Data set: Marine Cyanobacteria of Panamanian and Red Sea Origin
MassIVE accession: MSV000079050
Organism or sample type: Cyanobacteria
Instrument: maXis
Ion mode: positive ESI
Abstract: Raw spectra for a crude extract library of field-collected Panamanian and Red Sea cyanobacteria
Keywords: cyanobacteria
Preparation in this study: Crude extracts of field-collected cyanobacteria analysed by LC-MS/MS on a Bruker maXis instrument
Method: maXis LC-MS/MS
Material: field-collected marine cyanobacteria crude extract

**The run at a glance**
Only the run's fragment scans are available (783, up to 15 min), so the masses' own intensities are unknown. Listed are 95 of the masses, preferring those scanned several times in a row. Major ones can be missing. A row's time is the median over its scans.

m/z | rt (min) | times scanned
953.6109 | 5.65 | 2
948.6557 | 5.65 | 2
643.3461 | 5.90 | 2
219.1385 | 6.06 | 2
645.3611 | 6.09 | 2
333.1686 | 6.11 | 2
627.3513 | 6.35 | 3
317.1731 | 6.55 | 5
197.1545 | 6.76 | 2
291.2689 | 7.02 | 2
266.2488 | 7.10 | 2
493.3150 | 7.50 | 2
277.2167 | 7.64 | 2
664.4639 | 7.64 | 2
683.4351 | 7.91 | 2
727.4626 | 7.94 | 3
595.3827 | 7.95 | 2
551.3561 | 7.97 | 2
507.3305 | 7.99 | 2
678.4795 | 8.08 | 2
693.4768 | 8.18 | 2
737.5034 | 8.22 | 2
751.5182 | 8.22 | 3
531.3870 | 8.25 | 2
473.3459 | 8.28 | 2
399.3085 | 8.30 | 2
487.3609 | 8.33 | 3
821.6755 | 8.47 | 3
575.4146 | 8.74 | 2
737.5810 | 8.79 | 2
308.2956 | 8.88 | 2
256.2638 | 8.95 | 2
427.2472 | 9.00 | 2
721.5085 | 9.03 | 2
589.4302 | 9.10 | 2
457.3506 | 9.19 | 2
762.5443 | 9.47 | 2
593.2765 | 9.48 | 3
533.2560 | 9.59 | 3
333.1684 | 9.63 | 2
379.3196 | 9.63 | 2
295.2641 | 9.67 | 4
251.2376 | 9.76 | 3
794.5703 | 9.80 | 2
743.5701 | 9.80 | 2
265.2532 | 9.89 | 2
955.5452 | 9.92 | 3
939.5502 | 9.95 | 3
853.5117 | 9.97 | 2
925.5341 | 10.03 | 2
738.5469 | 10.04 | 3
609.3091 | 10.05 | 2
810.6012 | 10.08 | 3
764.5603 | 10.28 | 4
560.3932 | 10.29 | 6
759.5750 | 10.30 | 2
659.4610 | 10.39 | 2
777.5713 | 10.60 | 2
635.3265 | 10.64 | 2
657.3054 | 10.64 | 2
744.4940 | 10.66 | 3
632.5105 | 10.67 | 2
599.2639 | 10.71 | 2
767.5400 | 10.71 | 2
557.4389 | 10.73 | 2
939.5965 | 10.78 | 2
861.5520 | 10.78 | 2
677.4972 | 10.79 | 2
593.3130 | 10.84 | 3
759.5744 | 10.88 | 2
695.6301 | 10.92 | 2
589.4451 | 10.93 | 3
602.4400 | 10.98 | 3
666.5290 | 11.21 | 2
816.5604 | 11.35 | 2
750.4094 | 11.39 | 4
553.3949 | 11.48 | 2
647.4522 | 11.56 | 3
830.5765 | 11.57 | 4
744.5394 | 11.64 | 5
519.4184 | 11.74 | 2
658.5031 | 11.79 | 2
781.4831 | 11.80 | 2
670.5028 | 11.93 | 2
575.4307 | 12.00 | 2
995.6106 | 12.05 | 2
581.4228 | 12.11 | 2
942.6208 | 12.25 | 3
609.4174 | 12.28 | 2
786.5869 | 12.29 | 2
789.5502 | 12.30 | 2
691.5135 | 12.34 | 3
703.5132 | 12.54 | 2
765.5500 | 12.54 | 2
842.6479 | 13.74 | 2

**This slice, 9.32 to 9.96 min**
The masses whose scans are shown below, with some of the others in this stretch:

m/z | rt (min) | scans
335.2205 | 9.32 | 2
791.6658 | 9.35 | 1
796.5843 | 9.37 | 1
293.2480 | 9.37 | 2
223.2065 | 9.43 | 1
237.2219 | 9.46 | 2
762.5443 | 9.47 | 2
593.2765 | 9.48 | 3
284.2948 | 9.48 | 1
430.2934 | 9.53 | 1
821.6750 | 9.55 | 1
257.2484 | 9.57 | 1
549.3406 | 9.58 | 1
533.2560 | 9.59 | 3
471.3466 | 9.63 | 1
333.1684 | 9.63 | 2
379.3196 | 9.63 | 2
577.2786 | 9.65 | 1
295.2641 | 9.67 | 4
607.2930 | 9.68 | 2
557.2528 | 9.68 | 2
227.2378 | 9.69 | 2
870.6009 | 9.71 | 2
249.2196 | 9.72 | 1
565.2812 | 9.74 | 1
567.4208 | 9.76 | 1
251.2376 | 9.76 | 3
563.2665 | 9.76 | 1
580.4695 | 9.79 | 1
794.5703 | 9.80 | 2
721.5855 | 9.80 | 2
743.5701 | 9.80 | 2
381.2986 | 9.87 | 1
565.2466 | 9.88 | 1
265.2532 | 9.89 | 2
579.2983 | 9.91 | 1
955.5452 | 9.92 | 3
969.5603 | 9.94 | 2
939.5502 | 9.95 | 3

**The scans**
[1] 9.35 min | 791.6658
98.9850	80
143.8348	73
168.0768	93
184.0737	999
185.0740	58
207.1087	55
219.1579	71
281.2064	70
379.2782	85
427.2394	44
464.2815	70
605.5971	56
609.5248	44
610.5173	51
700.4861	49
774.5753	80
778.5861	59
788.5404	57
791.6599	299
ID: Tentatively the lipid PC O-36:1 (C44H88NO7P, [M+NH4]+). (p = 0.53).
Peak formulas, by exact mass:
  98.9850: H4O4P+
  168.0768: C5H15NO3P+
  219.1579: C11H23O4+
  605.5971: C39H77N2O2+
  609.5248: C34H74O6P+
  610.5173: C33H73NO6P+
  791.6599: C44H92N2O7P+ precursor

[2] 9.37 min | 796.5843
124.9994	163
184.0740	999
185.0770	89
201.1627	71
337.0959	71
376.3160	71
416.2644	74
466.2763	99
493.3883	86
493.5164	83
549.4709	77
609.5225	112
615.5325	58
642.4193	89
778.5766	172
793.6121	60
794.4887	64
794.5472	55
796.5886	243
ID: Likely formula C45H82NO8P ([M+H]+, ion C45H83NO8P+). (p = 0.99). Class: Glycerophospholipids.
Peak formulas, by exact mass:
  124.9994: C2H6O4P+
  201.1627: C15H21+
  493.3883: C30H53O5+
  642.4193: C34H61NO8P+
  778.5766: C45H81NO7P+
  796.5886: C45H83NO8P+ precursor

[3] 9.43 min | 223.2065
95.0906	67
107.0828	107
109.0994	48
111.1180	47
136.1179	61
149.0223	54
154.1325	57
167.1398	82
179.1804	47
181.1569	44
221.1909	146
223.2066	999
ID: Ion formula probably C15H27O+.

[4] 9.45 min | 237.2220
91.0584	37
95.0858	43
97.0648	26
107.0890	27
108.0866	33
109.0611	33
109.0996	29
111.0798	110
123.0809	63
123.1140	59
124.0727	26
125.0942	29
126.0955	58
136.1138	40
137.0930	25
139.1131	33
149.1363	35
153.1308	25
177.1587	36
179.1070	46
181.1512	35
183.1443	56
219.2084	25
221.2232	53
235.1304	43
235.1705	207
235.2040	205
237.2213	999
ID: Ion formula probably C16H29O+.

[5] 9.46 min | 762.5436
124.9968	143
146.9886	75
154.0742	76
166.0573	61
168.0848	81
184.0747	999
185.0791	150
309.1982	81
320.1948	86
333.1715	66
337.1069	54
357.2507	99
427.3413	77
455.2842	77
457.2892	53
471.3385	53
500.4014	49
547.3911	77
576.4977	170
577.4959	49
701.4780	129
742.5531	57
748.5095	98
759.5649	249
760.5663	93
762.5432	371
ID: Tentatively the lipid PC O-36:7 (C44H76NO7P, [M+H]+). (p = 0.58).
Peak formulas, by exact mass:
  457.2892: C28H42O3P+
  547.3911: C33H56O4P+
  576.4977: C36H66NO4+
  762.5432: C44H77NO7P+ precursor

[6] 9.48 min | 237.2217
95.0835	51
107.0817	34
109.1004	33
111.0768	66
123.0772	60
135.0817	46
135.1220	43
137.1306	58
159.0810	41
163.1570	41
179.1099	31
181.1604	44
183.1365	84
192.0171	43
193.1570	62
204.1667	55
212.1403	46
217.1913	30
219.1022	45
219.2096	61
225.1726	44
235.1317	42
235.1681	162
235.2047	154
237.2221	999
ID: Ion formula probably C16H29O+.

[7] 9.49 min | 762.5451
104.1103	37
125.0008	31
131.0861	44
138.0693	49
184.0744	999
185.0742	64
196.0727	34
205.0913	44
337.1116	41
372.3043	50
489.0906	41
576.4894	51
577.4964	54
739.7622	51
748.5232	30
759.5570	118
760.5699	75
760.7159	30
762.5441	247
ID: Tentatively the lipid PC O-36:7 (C44H76NO7P, [M+H]+). (p = 0.62).
Peak formulas, by exact mass:
  131.0861: C10H11+
  762.5441: C44H77NO7P+ precursor

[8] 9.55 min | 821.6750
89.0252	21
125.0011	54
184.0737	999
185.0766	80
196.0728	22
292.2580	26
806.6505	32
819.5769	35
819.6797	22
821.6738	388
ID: Ion formula probably C45H94N2O8P+. (p = 0.62).
Peak formulas, by exact mass:
  125.0011: C2H6O4P+
  821.6738: C45H94N2O8P+ precursor

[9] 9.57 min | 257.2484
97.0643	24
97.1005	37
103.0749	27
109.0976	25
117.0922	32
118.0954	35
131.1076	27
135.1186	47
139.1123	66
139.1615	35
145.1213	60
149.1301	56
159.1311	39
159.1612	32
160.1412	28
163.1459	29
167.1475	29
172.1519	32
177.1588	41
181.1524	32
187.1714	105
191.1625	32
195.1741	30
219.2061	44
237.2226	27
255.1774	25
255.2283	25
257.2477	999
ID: Ion formula probably C16H33O2+.

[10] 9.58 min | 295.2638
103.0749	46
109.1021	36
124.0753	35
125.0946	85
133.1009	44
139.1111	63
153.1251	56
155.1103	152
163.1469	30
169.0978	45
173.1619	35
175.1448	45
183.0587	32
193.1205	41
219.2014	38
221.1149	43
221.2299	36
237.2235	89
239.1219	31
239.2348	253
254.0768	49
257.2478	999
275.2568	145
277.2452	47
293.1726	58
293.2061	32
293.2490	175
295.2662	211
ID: Ion formula probably C19H35O2+. (p = 0.61).
Candidates for C19H34O2 [M+H]+, with the chance of each:
  prop-2-ynyl hexadecanoate, C#CCOC(=O)CCCCCCCCCCCCCCC, p=0.10
  not listed, p=0.90
Peak formulas, by exact mass:
  103.0749: C5H11O2+
  125.0946: C8H13O+
  133.1009: C10H13+
  139.1111: C9H15O+
  237.2235: C16H29O+
  239.2348: C16H31O+
  257.2478: C16H33O2+
  295.2662: C19H35O2+ precursor

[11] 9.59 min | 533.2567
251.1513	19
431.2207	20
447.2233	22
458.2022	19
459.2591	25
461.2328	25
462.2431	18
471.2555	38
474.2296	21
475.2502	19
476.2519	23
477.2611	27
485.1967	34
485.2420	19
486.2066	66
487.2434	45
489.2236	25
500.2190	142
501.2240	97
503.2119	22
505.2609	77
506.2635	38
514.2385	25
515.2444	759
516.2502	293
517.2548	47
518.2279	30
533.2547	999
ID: Ion formula probably C33H33N4O3+. (p = 0.60).
Peak formulas, by exact mass:
  471.2555: C32H31N4+
  485.1967: C31H25N4O2+
  501.2240: C32H29N4O2+
  505.2609: C32H33N4O2+
  515.2444: C33H31N4O2+
  533.2547: C33H33N4O3+ precursor

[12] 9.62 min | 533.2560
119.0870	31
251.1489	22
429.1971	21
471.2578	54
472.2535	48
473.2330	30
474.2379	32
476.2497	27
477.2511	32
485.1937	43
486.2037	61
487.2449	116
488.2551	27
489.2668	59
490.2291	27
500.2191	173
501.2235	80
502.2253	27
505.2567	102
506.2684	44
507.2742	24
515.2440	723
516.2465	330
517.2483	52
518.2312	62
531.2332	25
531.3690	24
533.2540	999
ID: Ion formula probably C33H33N4O3+. (p = 0.60).
Peak formulas, by exact mass:
  119.0870: C9H11+
  471.2578: C32H31N4+
  473.2330: C31H29N4O+
  477.2511: C32H33N2O2+
  485.1937: C31H25N4O2+
  487.2449: C32H31N4O+
  489.2668: C32H33N4O+
  505.2567: C32H33N4O2+
  515.2440: C33H31N4O2+
  533.2540: C33H33N4O3+ precursor

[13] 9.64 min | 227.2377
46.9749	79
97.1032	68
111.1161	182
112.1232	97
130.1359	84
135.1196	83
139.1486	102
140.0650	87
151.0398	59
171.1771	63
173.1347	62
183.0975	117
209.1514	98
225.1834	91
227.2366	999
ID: Ion formula probably C15H31O+. A better scan would help confirm this.

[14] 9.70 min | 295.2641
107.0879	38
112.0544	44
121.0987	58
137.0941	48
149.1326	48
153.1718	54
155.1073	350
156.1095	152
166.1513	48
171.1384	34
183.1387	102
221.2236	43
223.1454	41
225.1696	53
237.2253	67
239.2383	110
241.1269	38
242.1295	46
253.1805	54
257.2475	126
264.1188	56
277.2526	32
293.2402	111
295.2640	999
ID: Ion formula probably C19H35O2+.

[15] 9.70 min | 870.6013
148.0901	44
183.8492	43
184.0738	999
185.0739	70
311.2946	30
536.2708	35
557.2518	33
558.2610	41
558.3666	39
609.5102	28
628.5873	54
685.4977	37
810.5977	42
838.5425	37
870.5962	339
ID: Ion formula probably C51H85NO8P+. (p = 0.85).
Peak formulas, by exact mass:
  558.2610: C30H41NO7P+
  870.5962: C51H85NO8P+ precursor

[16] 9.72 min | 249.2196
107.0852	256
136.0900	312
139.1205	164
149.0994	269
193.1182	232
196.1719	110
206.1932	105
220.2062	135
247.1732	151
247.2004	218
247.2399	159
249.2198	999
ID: Ion formula probably C15H30NaO+. This ion alone may not settle the call. Some main peaks are unassigned, so the spectrum may be mixed.

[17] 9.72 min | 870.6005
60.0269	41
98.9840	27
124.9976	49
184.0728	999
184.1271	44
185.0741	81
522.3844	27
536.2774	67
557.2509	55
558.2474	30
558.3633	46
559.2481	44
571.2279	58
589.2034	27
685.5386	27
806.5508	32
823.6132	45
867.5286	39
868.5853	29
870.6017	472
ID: Ion formula probably C51H85NO8P+. (p = 0.85).
Peak formulas, by exact mass:
  184.0728: C5H15NO4P+
  536.2774: C28H43NO7P+
  559.2481: C30H40O8P+
  870.6017: C51H85NO8P+ precursor

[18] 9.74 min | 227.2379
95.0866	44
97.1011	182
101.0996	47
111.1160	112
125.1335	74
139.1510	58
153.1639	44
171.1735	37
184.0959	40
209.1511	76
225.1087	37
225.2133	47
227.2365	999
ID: Ion formula probably C15H31O+. (p = 0.85).
Candidates for C15H30O [M+H]+, with the chance of each:
  3-methyltetradec-2-en-7-ol, CC=C(C)CCCC(O)CCCCCCC, p=0.05
  4-methyltetradec-3-en-2-ol, CCCCCCCCCCC(C)=CC(C)O, p=0.04
  CCC(CO)CC1CC(C)CCC1C(C)C (in silico), p=0.04
  not listed, p=0.87
Peak formulas, by exact mass:
  95.0866: C7H11+
  97.1011: C7H13+
  111.1160: C8H15+
  125.1335: C9H17+
  153.1639: C11H21+
  171.1735: C11H23O+
  227.2365: C15H31O+ precursor

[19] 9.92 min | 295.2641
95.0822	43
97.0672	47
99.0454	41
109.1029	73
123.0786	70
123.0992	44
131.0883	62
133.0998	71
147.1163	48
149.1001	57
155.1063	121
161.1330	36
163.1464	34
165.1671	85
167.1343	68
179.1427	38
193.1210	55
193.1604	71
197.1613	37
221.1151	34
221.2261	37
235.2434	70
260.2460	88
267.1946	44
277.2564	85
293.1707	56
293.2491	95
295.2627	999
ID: Ion formula probably C19H35O2+.

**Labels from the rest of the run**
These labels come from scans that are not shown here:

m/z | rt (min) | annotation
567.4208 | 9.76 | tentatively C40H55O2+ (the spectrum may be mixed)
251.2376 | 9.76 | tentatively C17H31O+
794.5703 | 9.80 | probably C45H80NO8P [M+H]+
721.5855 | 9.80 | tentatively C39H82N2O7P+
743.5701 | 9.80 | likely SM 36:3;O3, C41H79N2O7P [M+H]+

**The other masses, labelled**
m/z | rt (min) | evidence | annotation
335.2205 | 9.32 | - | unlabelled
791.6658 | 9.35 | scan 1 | tentatively PC O-36:1, C44H88NO7P [M+NH4]+
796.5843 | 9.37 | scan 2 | probably C45H82NO8P [M+H]+
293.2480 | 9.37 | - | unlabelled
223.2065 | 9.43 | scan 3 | tentatively C15H27O+
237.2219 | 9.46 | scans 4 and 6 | tentatively C16H29O+
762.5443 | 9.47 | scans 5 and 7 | tentatively PC O-36:7, C44H76NO7P [M+H]+
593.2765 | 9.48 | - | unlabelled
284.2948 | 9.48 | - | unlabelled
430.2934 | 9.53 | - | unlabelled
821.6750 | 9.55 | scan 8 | tentatively C45H94N2O8P+
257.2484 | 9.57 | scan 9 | tentatively C16H33O2+
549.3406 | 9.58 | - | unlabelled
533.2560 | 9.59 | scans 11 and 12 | tentatively C33H33N4O3+
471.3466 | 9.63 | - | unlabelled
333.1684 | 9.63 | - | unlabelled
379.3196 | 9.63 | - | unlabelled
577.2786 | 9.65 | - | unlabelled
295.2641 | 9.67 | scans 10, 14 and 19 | tentatively C19H35O2+
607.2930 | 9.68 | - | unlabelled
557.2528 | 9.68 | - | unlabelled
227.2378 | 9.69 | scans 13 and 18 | tentatively C15H31O+
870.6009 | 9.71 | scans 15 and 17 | tentatively C51H85NO8P+
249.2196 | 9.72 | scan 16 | tentatively C15H30NaO+ (the spectrum may be mixed)
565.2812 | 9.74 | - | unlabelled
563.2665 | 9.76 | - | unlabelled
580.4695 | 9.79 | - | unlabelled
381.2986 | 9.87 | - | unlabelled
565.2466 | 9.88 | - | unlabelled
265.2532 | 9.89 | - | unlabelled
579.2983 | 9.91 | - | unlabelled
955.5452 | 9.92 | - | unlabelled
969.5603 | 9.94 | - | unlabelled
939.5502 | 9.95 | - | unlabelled